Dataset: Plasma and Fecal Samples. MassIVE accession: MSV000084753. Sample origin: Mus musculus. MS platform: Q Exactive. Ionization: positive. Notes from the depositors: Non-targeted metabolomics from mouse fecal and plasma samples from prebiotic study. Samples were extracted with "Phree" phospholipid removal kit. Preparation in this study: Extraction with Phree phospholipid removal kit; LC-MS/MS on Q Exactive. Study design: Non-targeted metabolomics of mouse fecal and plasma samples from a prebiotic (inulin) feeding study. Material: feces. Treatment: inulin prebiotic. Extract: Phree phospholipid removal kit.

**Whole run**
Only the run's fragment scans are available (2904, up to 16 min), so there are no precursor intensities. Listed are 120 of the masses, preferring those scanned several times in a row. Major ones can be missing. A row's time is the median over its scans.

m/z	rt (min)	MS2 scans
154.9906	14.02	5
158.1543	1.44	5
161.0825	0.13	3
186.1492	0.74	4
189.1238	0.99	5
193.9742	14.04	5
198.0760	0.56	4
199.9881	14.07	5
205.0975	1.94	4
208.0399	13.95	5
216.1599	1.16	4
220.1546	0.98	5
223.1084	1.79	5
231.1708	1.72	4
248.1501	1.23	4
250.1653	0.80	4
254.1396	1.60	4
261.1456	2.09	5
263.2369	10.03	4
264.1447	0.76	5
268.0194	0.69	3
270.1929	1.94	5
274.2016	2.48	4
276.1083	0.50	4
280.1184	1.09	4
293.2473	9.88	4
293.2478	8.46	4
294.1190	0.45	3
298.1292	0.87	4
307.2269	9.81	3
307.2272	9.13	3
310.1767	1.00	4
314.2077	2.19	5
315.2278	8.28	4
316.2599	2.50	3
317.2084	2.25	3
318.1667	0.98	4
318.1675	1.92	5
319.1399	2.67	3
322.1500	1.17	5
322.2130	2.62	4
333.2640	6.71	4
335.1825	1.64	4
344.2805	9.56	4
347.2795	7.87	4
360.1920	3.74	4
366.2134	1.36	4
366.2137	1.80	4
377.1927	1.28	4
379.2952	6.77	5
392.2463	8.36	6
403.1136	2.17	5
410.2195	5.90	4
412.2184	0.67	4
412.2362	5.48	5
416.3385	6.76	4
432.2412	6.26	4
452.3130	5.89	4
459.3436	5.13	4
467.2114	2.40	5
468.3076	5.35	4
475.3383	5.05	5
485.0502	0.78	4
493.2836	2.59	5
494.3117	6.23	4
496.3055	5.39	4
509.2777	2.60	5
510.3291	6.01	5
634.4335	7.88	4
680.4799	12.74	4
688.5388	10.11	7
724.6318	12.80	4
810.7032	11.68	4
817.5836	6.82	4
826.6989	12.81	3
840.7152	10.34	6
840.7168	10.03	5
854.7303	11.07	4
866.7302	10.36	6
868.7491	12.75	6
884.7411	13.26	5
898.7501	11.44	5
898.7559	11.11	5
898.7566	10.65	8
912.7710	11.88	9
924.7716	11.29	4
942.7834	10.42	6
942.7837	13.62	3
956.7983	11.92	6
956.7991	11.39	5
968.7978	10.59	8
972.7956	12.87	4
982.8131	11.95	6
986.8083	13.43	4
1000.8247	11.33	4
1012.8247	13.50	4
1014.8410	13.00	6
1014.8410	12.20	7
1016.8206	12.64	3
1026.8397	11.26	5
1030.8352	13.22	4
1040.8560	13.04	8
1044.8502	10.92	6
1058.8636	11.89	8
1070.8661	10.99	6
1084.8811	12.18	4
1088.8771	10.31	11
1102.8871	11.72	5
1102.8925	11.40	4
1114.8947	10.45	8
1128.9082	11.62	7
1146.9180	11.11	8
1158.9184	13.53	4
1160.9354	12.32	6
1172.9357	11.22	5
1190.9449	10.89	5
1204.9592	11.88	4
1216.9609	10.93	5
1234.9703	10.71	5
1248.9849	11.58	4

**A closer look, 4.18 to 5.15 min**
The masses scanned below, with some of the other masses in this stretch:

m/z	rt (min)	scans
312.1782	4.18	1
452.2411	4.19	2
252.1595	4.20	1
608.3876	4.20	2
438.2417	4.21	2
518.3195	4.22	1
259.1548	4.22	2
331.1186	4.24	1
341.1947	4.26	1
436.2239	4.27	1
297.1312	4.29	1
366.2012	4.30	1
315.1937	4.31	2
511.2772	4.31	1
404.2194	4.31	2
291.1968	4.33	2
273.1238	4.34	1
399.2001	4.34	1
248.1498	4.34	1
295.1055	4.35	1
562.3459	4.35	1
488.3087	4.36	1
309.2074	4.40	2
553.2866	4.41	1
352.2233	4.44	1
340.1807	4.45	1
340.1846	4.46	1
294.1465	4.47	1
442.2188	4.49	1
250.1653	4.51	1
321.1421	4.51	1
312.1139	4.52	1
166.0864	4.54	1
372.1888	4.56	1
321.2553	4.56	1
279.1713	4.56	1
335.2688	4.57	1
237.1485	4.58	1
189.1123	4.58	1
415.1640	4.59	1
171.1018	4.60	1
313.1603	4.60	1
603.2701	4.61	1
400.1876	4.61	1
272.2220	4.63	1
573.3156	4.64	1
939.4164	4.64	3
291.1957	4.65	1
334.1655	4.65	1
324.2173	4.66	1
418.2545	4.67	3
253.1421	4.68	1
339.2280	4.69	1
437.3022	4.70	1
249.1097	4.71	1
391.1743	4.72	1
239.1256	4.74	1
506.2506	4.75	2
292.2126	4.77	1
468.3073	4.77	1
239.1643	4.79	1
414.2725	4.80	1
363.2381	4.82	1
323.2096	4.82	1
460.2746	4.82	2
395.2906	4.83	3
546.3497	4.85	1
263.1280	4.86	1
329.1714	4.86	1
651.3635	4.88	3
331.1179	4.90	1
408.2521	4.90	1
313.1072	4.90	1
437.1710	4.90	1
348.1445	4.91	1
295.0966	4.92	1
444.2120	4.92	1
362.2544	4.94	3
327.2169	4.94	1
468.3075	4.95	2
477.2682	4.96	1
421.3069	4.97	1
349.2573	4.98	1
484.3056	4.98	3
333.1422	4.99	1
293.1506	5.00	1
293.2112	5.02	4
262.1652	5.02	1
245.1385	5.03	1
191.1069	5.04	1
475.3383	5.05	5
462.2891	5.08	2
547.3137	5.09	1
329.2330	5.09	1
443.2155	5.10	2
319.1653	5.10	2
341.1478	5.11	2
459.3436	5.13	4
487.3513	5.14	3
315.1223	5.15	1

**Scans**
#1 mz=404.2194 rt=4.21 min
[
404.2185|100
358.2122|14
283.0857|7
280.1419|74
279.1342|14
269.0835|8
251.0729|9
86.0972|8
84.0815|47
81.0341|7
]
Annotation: By mass alone: 86.0972 C5H12N+, 84.0815 C5H10N+, 81.0341 C5H5O+. Tentative formulas, best first: C21H30N3O5+, score 0.39.

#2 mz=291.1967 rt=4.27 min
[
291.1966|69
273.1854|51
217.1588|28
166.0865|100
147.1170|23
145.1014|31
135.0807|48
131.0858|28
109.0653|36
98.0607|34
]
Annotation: Neutral losses: H2O to 273.1854. By mass alone: 147.1170 C11H15+, 145.1014 C11H13+, 131.0858 C10H11+, 109.0653 C7H9O+, 98.0607 C5H8NO+.

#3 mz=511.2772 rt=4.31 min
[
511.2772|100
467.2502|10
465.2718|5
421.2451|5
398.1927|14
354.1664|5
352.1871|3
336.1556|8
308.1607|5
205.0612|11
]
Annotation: Neutral losses: CH2O2 to 465.2718. Tentative formulas, best first: C24H39N4O8+, score 0.33.

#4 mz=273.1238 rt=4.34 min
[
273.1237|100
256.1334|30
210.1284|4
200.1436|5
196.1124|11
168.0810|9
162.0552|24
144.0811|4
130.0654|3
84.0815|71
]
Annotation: Ion C15H17N2O3+, likely [M+H]+ of C15H16N2O3; structure open. A better scan would help confirm this.
Chance of each structure for C15H16N2O3 [M+H]+:
  N-(2-oxochromen-6-yl)piperidine-2-carboxamide, O=C(Nc1ccc2oc(=O)ccc2c1)C1CCCCN1 (12%)
  1-amino-N-(2-oxochromen-6-yl)cyclopentane-1-carboxamide, NC1(C(=O)Nc2ccc3oc(=O)ccc3c2)CCCC1 (3%)
  none of these (85%)
Peak assignments:
  84.0815: C5H10N+ (C10H7NO3 lost)
  130.0654: C9H8N+ (C6H9NO3 lost)
  144.0811: C10H10N+ (C5H7NO3 lost)
  162.0552: C9H8NO2+ (C6H9NO lost)
  168.0810: C12H10N+ (C3H7NO3 lost)
  196.1124: C14H14N+ (CH3NO3 lost)
  273.1237: C15H17N2O3+ precursor

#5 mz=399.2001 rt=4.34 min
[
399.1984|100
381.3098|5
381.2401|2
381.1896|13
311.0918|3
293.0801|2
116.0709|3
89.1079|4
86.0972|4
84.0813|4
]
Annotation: Neutral losses: H2O to 381.1896. By mass alone: 116.0709 C5H10NO2+, 89.1079 C4H13N2+, 86.0972 C5H12N+, 84.0813 C5H10N+.

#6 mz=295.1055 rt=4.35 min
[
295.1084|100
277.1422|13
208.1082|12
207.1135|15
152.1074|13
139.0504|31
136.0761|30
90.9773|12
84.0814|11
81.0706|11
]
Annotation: Elutes with scan 4, and the two masses fit one molecule, C15H16N2O3, as [M+H]+ there and [M+Na]+ here. Without that clue: By mass alone: 152.1074 C9H14NO+, 139.0504 C6H7N2O2+, 136.0761 C8H10NO+, 84.0814 C5H10N+, 81.0706 C6H9+.

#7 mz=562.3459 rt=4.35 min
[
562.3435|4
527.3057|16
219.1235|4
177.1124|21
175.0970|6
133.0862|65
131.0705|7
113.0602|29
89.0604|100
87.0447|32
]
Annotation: Ion formula probably C24H52NO13+.
Chance of each structure for C24H48O13 [M+NH4]+:
  O=CCOCCOCCOCCOCCOCCOCCOCCOCCOCCOCCOCCO (26%)
  COC(=O)CCOCCOCCOCCOCCOCCOCCOCCOCCOCCOCCO (4%)
  none of these (70%)
Peak assignments:
  87.0447: C4H7O2+
  89.0604: C4H9O2+
  113.0602: C6H9O2+
  131.0705: C6H11O3+
  133.0862: C6H13O3+
  175.0970: C8H15O4+
  177.1124: C8H17O4+
  219.1235: C10H19O5+
  527.3057: C24H47O12+ (H2O + NH3 lost)
  562.3435: C24H52NO13+ precursor

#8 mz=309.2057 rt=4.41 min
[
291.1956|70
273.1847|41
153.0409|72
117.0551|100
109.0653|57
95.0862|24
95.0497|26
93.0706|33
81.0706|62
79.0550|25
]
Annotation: Ion formula probably C18H29O4+.
Peak assignments:
  79.0550: C6H7+
  81.0706: C6H9+
  93.0706: C7H9+
  95.0497: C6H7O+
  95.0862: C7H11+
  109.0653: C7H9O+
  117.0551: C5H9O3+ (C13H20O lost)
  273.1847: C18H25O2+ (2 H2O lost)
  291.1956: C18H27O3+ (H2O lost)

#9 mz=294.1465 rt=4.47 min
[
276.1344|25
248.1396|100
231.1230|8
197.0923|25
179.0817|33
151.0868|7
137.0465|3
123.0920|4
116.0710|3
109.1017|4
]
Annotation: Tentative formulas, best first: C14H20N3O4+, score 0.63. The first would be C14H19N3O4 as [M+H]+. If C14H20N3O4+: fragment formulas: 276.1344 C14H18N3O3+, 248.1396 C13H18N3O2+, 197.0923 C9H13N2O3+, 179.0817 C9H11N2O2+, 151.0868 C8H11N2O+, 123.0920 C7H11N2+, 109.1017 C8H13+.

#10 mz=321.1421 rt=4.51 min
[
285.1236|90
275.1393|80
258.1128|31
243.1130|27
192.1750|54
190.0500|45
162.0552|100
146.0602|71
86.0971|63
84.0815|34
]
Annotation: By mass alone: 86.0971 C5H12N+, 84.0815 C5H10N+.

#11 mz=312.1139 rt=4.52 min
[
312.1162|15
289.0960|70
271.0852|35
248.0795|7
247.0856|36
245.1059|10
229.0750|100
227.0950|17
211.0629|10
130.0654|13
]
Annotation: By mass alone: 130.0654 C9H8N+.

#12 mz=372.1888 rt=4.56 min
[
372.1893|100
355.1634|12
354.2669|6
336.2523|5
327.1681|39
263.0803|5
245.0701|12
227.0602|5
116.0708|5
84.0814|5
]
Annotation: Ion formula probably C18H27N3NaO4+. This ion alone may not settle the call.
Peak assignments:
  84.0814: C5H10N+
  116.0708: C5H10NO2+
  327.1681: C17H24N2NaO3+ (CH3NO lost)
  355.1634: C18H24N2NaO4+ (NH3 lost)
  372.1893: C18H27N3NaO4+ precursor

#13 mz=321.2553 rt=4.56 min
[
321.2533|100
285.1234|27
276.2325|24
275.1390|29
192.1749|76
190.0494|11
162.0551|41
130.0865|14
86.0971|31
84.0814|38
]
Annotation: By mass alone: 86.0971 C5H12N+, 84.0814 C5H10N+.

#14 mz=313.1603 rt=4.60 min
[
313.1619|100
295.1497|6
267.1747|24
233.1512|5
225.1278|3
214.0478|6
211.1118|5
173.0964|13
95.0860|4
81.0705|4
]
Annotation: Neutral losses: H2O to 295.1497. By mass alone: 95.0860 C7H11+, 81.0705 C6H9+.

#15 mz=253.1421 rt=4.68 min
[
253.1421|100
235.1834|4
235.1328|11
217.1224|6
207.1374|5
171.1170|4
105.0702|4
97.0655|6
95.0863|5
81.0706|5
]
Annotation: Neutral losses: H2O to 235.1328, 2 H2O to 217.1224, CH2O2 to 207.1374. By mass alone: 105.0702 C8H9+, 97.0655 C6H9O+, 95.0863 C7H11+, 81.0706 C6H9+.

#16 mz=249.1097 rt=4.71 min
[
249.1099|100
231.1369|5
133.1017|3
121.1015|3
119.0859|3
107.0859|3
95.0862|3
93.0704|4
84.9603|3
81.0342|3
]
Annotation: By mass alone: 133.1017 C10H13+, 121.1015 C9H13+, 119.0859 C9H11+, 107.0859 C8H11+, 95.0862 C7H11+, 93.0704 C7H9+, 81.0342 C5H5O+.

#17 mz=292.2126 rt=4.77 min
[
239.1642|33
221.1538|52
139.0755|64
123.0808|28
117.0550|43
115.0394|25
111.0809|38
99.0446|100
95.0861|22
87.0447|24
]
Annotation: Tentatively the lipid FA 14:1;O3 (C14H26O5, [M+NH4]+).
Peak assignments:
  87.0447: C4H7O2+
  95.0861: C7H11+
  99.0446: C5H7O2+
  111.0809: C7H11O+
  115.0394: C5H7O3+
  117.0550: C5H9O3+ (C9H21NO2 lost)
  123.0808: C8H11O+
  139.0755: C8H11O2+
  221.1538: C14H21O2+
  239.1642: C14H23O3+ (2 H2O + NH3 lost)

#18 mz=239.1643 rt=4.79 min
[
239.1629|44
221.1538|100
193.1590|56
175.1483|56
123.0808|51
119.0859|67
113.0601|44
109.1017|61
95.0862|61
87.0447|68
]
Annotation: Elutes with scan 17, and together they fit one molecule, C14H26O5, as [M+NH4]+ there and [M+H-2H2O]+ here. That would make the ion C14H23O3+.
Peak assignments:
  87.0447: C4H7O2+ (C10H16O lost)
  95.0862: C7H11+ (C7H12O3 lost)
  109.1017: C8H13+ (C6H10O3 lost)
  113.0601: C6H9O2+ (C8H14O lost)
  119.0859: C9H11+ (C5H12O3 lost)
  123.0808: C8H11O+ (C6H12O2 lost)
  175.1483: C13H19+ (CH2O2 + H2O lost)
  193.1590: C13H21O+ (CH2O2 lost)
  221.1538: C14H21O2+ (H2O lost)
  239.1629: C14H23O3+ precursor

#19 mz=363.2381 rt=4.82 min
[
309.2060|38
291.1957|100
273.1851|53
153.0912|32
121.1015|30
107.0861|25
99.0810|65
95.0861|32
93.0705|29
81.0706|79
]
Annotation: Ion C18H35O7+, likely [M+H]+ of C18H34O7; structure open.
Peak assignments:
  81.0706: C6H9+
  93.0705: C7H9+
  95.0861: C7H11+
  99.0810: C6H11O+
  107.0861: C8H11+
  121.1015: C9H13+
  153.0912: C9H13O2+
  273.1851: C18H25O2+
  291.1957: C18H27O3+
  309.2060: C18H29O4+ (3 H2O lost)

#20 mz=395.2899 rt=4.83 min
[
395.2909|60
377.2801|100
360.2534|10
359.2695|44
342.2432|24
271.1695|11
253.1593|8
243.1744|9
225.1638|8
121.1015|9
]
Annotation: Ion C22H39N2O4+, likely [M+H]+ of C22H38N2O4; structure open.
Peak assignments:
  121.1015: C9H13+
  342.2432: C22H32NO2+ (2 H2O + NH3 lost)
  359.2695: C22H35N2O2+ (2 H2O lost)
  360.2534: C22H34NO3+ (H2O + NH3 lost)
  377.2801: C22H37N2O3+ (H2O lost)
  395.2909: C22H39N2O4+ precursor

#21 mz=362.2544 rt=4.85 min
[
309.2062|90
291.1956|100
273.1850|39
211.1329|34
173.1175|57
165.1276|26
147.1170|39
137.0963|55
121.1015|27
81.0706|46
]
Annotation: The ion is C18H36NO6+.
Peak assignments:
  81.0706: C6H9+
  121.1015: C9H13+
  137.0963: C9H13O+
  147.1170: C11H15+
  165.1276: C11H17O+
  173.1175: C9H17O3+ (C9H19NO3 lost)
  273.1850: C18H25O2+
  291.1956: C18H27O3+
  309.2062: C18H29O4+ (2 H2O + NH3 lost)

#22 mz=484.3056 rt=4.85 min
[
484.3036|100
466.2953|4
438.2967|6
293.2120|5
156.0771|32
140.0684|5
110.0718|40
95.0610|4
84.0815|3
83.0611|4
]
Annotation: By mass alone: 95.0610 C5H7N2+, 84.0815 C5H10N+, 83.0611 C4H7N2+.

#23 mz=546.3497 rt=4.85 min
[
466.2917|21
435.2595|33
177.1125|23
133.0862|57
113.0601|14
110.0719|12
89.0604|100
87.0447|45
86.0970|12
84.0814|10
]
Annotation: By mass alone: 113.0601 C6H9O2+, 89.0604 C4H9O2+, 87.0447 C4H7O2+, 86.0970 C5H12N+, 84.0814 C5H10N+.

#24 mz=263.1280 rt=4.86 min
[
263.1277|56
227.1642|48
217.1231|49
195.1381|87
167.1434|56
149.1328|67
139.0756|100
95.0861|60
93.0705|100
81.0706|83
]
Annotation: The ion is C15H19O4+.
Peak assignments:
  81.0706: C6H9+ (C9H10O4 lost)
  93.0705: C7H9+ (C8H10O4 lost)
  95.0861: C7H11+ (C8H8O4 lost)
  139.0756: C8H11O2+ (C7H8O2 lost)
  149.1328: C11H17+ (C4H2O4 lost)
  217.1231: C14H17O2+ (CH2O2 lost)
  263.1277: C15H19O4+ precursor

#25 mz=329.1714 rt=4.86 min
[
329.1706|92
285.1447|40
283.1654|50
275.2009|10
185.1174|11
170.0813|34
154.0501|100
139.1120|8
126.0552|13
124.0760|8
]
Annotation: The ion is C15H25N2O6+.
Peak assignments:
  124.0760: C7H10NO+
  126.0552: C6H8NO2+
  139.1120: C9H15O+ (C6H10N2O5 lost)
  154.0501: C7H8NO3+ (C8H17NO3 lost)
  170.0813: C8H12NO3+ (C7H13NO3 lost)
  185.1174: C10H17O3+ (C5H8N2O3 lost)
  283.1654: C14H23N2O4+ (CH2O2 lost)
  285.1447: C13H21N2O5+ (C2H4O lost)
  329.1706: C15H25N2O6+ precursor

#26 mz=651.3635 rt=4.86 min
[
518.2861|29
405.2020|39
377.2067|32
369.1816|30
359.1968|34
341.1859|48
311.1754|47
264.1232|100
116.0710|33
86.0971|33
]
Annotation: Ion C32H51N4O10+, likely [M+H]+ of C32H50N4O10; structure open. Class: Carboxylic acids and derivatives.
Peak assignments:
  86.0971: C5H12N+
  116.0710: C5H10NO2+
  264.1232: C14H18NO4+
  311.1754: C19H23N2O2+
  341.1859: C20H25N2O3+
  359.1968: C20H27N2O4+
  369.1816: C21H25N2O4+
  377.2067: C20H29N2O5+
  405.2020: C21H29N2O6+
  518.2861: C27H40N3O7+ (C5H11NO3 lost)

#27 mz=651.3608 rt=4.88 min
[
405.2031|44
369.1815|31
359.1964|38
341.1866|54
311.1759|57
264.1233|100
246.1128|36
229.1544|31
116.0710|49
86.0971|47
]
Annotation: Ion C32H51N4O10+, likely [M+H]+ of C32H50N4O10; structure open. Class: Carboxylic acids and derivatives.
Peak assignments:
  86.0971: C5H12N+
  116.0710: C5H10NO2+
  229.1544: C11H21N2O3+
  246.1128: C14H16NO3+
  264.1233: C14H18NO4+
  311.1759: C19H23N2O2+
  341.1866: C20H25N2O3+
  359.1964: C20H27N2O4+
  369.1815: C21H25N2O4+
  405.2031: C21H29N2O6+

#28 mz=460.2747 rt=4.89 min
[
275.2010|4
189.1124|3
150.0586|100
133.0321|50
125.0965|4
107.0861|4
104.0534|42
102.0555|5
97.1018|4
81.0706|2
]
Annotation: Ion formula probably C23H42NO6S+. A better scan would help confirm this.
Peak assignments:
  102.0555: C4H8NO2+
  104.0534: C4H10NS+
  125.0965: C8H13O+
  133.0321: C5H9O2S+
  150.0586: C5H12NO2S+
  275.2010: C18H27O2+

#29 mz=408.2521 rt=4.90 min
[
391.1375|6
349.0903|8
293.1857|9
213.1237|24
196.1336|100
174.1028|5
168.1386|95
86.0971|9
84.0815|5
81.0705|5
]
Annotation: Ion C21H34N3O5+, likely [M+H]+ of C21H33N3O5; structure open.
Peak assignments:
  81.0705: C6H9+
  84.0815: C5H10N+
  86.0971: C5H12N+
  168.1386: C10H18NO+
  174.1028: C10H12N3+
  196.1336: C11H18NO2+
  213.1237: C10H17N2O3+ (C11H17NO2 lost)
  293.1857: C16H25N2O3+ (C5H9NO2 lost)

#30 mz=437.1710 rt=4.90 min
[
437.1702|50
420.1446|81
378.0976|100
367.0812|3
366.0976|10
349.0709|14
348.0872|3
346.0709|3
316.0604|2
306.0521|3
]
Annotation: Neutral losses: NH3 to 420.1446, C3H9N to 378.0976. Tentative formulas, best first: C24H25N2O6+, score 0.74; C16H29N4O8S+, score 0.23. If C24H25N2O6+: fragments: 420.1446 C24H22NO6+, 378.0976 C21H16NO6+, 366.0976 C20H16NO6+, 349.0709 C20H13O6+.

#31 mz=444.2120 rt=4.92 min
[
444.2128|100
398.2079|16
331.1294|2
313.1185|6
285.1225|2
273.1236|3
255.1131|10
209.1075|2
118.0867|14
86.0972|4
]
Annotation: Tentatively CC(C)CC(NC(Cc1cncn1C(Cc1ccccc1)C1=COCO1)C(=O)O)C(=O)O or a related isomer (C23H29N3O6, [M+H]+).
Peak assignments:
  86.0972: C5H12N+
  118.0867: C5H12NO2+
  209.1075: C14H13N2+
  255.1131: C15H15N2O2+ (C8H15NO4 lost)
  273.1236: C15H17N2O3+ (C8H13NO3 lost)
  285.1225: C16H17N2O3+ (C7H13NO3 lost)
  313.1185: C17H17N2O4+ (C6H13NO2 lost)
  331.1294: C17H19N2O5+ (C6H11NO lost)
  398.2079: C22H28N3O4+ (CH2O2 lost)
  444.2128: C23H30N3O6+ precursor

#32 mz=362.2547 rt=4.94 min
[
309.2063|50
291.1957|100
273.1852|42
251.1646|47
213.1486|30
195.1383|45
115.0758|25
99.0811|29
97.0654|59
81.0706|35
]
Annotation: Ion C18H36NO6+, likely [M+NH4]+ of C18H32O6; structure open.
Chance of each structure for C18H32O6 [M+NH4]+:
  delta10-13-PhytoF, CCC1OC(C(O)C=CC(O)CCCCCCCC(=O)O)CC1O (6%)
  delta14-10-PhytoF, CCC(O)C=CC1OC(C(O)CCCCCCCC(=O)O)CC1O (6%)
  delta14-9-PhytoF, CCC(O)C=CC(O)C1CC(O)C(CCCCCCCC(=O)O)O1 (5%)
  FA 18:2+4O, CCC(O)C1CC(O)C(C=CC(O)CCCCCCCC(=O)O)O1 (4%)
  none of these (79%)
Peak assignments:
  81.0706: C6H9+
  97.0654: C6H9O+
  99.0811: C6H11O+
  115.0758: C6H11O2+
  195.1383: C12H19O2+
  213.1486: C12H21O3+ (C6H15NO3 lost)
  251.1646: C15H23O3+
  273.1852: C18H25O2+
  291.1957: C18H27O3+
  309.2063: C18H29O4+ (2 H2O + NH3 lost)

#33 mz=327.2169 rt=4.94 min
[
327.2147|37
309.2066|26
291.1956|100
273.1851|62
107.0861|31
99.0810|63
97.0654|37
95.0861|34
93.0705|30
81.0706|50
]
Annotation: Comes out with scan 32, and the two masses fit one molecule, C18H32O6, as [M+NH4]+ there and [M+H-H2O]+ here. Without that clue: Neutral losses: H2O to 309.2066, 2 H2O to 291.1956, 3 H2O to 273.1851. By mass alone: 107.0861 C8H11+, 99.0810 C6H11O+, 97.0654 C6H9O+, 95.0861 C7H11+, 93.0705 C7H9+, 81.0706 C6H9+.

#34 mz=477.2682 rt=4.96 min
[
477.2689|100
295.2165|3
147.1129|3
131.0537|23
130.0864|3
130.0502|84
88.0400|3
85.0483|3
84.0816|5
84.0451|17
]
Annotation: By mass alone: 130.0502 C5H8NO3+, 84.0816 C5H10N+, 84.0451 C4H6NO+.

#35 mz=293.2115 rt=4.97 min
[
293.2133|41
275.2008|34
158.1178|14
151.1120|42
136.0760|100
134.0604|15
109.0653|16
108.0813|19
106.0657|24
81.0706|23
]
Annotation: The ion is C18H29O3+.

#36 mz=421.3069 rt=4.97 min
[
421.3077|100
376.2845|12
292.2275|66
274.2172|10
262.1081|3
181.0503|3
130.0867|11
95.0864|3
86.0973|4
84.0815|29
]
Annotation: Ion formula probably C24H41N2O4+.
Peak assignments:
  84.0815: C5H10N+
  86.0973: C5H12N+
  95.0864: C7H11+
  130.0867: C6H12NO2+
  181.0503: C9H9O4+
  274.2172: C18H28NO+ (C6H13NO3 lost)
  292.2275: C18H30NO2+ (C6H11NO2 lost)
  376.2845: C23H38NO3+ (CH3NO lost)
  421.3077: C24H41N2O4+ precursor

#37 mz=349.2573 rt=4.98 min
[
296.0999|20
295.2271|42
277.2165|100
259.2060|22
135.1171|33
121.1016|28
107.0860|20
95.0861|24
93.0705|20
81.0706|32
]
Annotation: Neutral losses: 3 H2O to 295.2271. By mass alone: 135.1171 C10H15+, 121.1016 C9H13+, 107.0860 C8H11+, 95.0861 C7H11+, 93.0705 C7H9+, 81.0706 C6H9+.

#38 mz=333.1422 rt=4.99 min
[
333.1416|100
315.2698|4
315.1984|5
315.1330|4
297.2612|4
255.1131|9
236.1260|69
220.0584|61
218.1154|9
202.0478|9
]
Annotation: Ion formula probably C15H20F3N2O3+. This spectrum alone may not be enough to confirm it.
Chance of each structure for C15H19F3N2O3 [M+H]+:
  Flecainide meta-O-dealkylated, O=C(NCC1CCCCN1)c1cc(O)ccc1OCC(F)(F)F (31%)
  none of these (69%)
Peak assignments:
  218.1154: C11H15F3N+ (C4H5NO3 lost)
  255.1131: C12H16FN2O3+ (C3H4F2 lost)
  315.1330: C15H18F3N2O2+ (H2O lost)
  333.1416: C15H20F3N2O3+ precursor

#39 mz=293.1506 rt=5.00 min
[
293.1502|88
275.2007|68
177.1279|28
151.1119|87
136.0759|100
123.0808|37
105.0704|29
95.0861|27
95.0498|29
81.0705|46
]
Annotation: By mass alone: 123.0808 C8H11O+, 105.0704 C8H9+, 95.0861 C7H11+, 95.0498 C6H7O+, 81.0705 C6H9+.

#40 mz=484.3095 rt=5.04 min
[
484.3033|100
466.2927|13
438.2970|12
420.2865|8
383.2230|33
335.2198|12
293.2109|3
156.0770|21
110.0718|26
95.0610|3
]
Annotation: By mass alone: 156.0770 C6H10N3O2+, 95.0610 C5H7N2+.

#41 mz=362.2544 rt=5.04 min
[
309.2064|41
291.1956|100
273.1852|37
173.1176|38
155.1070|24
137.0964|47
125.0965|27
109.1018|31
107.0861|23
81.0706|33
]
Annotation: Tentative formulas, best first: C18H36NO6+, score 0.84. If C18H36NO6+: fragments: 309.2064 C18H29O4+, 291.1956 C18H27O3+, 273.1852 C18H25O2+, 173.1176 C9H17O3+, 155.1070 C9H15O2+, 137.0964 C9H13O+, 125.0965 C8H13O+, 109.1018 C8H13+, 107.0861 C8H11+, 81.0706 C6H9+. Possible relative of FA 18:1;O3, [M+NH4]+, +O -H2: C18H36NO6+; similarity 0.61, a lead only.

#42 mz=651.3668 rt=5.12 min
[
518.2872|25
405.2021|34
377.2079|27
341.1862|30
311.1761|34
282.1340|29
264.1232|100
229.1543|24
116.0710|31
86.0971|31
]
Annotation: By mass alone: 116.0710 C5H10NO2+, 86.0971 C5H12N+.

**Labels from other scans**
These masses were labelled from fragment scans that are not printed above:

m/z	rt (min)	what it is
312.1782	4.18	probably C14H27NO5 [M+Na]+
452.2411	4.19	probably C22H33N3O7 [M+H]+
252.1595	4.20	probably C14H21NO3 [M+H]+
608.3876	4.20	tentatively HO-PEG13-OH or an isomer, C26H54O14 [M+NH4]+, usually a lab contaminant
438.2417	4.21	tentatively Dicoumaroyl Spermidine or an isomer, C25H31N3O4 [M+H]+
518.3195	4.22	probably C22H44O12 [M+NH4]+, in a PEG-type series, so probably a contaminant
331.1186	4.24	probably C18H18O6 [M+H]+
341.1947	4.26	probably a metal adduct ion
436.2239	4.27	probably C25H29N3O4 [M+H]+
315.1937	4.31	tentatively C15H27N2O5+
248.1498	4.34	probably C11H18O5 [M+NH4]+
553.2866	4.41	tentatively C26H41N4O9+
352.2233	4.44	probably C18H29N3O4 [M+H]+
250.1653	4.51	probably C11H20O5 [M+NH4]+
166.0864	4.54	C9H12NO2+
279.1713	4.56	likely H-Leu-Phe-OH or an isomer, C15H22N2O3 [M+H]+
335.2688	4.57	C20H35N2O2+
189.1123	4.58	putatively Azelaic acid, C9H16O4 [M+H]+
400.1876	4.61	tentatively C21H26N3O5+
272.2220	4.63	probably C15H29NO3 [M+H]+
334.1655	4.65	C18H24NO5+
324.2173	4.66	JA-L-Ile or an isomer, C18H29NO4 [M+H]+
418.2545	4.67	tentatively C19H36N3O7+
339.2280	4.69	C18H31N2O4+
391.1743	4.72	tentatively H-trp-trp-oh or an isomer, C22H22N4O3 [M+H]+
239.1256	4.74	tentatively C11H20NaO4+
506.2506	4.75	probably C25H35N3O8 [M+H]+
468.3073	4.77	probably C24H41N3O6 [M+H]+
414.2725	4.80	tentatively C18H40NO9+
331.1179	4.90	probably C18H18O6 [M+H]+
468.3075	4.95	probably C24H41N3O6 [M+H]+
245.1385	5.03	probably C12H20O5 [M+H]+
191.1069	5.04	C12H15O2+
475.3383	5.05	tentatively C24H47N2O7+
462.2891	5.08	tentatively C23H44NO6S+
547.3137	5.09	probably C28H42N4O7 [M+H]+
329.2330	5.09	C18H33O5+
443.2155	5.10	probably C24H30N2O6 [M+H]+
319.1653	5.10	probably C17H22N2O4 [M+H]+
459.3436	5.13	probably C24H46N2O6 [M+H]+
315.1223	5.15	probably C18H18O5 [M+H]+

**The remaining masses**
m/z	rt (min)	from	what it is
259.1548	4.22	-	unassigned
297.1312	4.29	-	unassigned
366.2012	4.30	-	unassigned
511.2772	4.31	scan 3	unassigned
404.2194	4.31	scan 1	unassigned
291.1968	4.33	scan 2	unassigned
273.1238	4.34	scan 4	probably C15H16N2O3 [M+H]+
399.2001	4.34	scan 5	unassigned
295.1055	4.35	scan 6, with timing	probably [M+Na]+ of the molecule that gives 273.1238 (C15H16N2O3)
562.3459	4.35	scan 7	tentatively C24H52NO13+, in a PEG-type series, so probably a contaminant
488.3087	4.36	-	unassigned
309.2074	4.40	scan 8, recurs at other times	tentatively C18H29O4+ (perhaps background, or a peak's tail)
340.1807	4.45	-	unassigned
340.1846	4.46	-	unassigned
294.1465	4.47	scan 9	unassigned
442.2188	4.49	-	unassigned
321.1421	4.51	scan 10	unassigned
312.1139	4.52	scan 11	unassigned
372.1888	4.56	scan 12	tentatively C18H27N3NaO4+
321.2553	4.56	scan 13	unassigned
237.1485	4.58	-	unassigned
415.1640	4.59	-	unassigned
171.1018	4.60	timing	probably [M+H-H2O]+ of the molecule that gives 189.1123 (putatively Azelaic acid)
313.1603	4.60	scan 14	unassigned
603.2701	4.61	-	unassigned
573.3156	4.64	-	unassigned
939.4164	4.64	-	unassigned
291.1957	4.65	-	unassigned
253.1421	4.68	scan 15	unassigned
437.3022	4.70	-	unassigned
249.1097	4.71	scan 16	unassigned
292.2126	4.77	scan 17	tentatively FA 14:1;O3, C14H26O5 [M+NH4]+
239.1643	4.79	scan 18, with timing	probably [M+H-2H2O]+ of the molecule that gives 292.2126 (tentatively FA 14:1;O3)
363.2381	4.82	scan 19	probably C18H34O7 [M+H]+
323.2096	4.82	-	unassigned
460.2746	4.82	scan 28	tentatively C23H42NO6S+
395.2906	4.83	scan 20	probably C22H38N2O4 [M+H]+
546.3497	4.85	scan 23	unassigned
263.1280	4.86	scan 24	C15H19O4+
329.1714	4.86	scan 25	C15H25N2O6+
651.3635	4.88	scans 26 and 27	probably C32H50N4O10 [M+H]+
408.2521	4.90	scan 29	probably C21H33N3O5 [M+H]+
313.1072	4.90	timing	probably [M+H-H2O]+ of the molecule that gives 331.1179 (C18H18O6)
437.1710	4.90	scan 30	unassigned
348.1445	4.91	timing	probably [M+NH4]+ of the molecule that gives 331.1179 (C18H18O6)
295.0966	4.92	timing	probably [M+H-2H2O]+ of the molecule that gives 331.1179 (C18H18O6)
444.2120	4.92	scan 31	tentatively CC(C)CC(NC(Cc1cncn1C(Cc1ccccc1)C1=COCO1)C(=O)O)C(=O)O or an isomer, C23H29N3O6 [M+H]+
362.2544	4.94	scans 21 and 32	probably C18H32O6 [M+NH4]+
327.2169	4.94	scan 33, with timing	probably [M+H-H2O]+ of the molecule that gives 362.2544 (C18H32O6)
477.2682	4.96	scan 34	unassigned
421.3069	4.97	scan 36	tentatively C24H41N2O4+
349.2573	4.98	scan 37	unassigned
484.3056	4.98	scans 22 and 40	unassigned
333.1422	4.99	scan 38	tentatively C15H20F3N2O3+
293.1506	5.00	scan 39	unassigned
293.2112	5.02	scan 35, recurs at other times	probably C18H29O3+ (perhaps background, or a peak's tail)
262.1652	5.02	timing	probably [M+NH4]+ of the molecule that gives 245.1385 (C12H20O5)
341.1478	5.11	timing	probably [M+Na]+ of the molecule that gives 319.1653 (C17H22N2O4)
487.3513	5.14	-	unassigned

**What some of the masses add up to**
- At 4.34 min, 2 masses probably come from one molecule, C15H16N2O3: 273.1238 [M+H]+ and 295.1055 [M+Na]+.
- At 4.58 min, 2 masses probably come from one molecule, putatively Azelaic acid (C9H16O4): 189.1123 [M+H]+ and 171.1018 [M+H-H2O]+.
- At 4.77 min, 2 masses probably come from one molecule, tentatively FA 14:1;O3 (C14H26O5): 292.2126 [M+NH4]+ and 239.1643 [M+H-2H2O]+.
- At 4.90 min, 4 masses probably come from one molecule, C18H18O6: 331.1179 [M+H]+, 348.1445 [M+NH4]+, 313.1072 [M+H-H2O]+ and 295.0966 [M+H-2H2O]+.
- At 4.94 min, 2 masses probably come from one molecule, C18H32O6: 362.2544 [M+NH4]+ and 327.2169 [M+H-H2O]+.
- At 5.03 min, 2 masses probably come from one molecule, C12H20O5: 245.1385 [M+H]+ and 262.1652 [M+NH4]+.
- At 5.10 min, 2 masses probably come from one molecule, C17H22N2O4: 319.1653 [M+H]+ and 341.1478 [M+Na]+.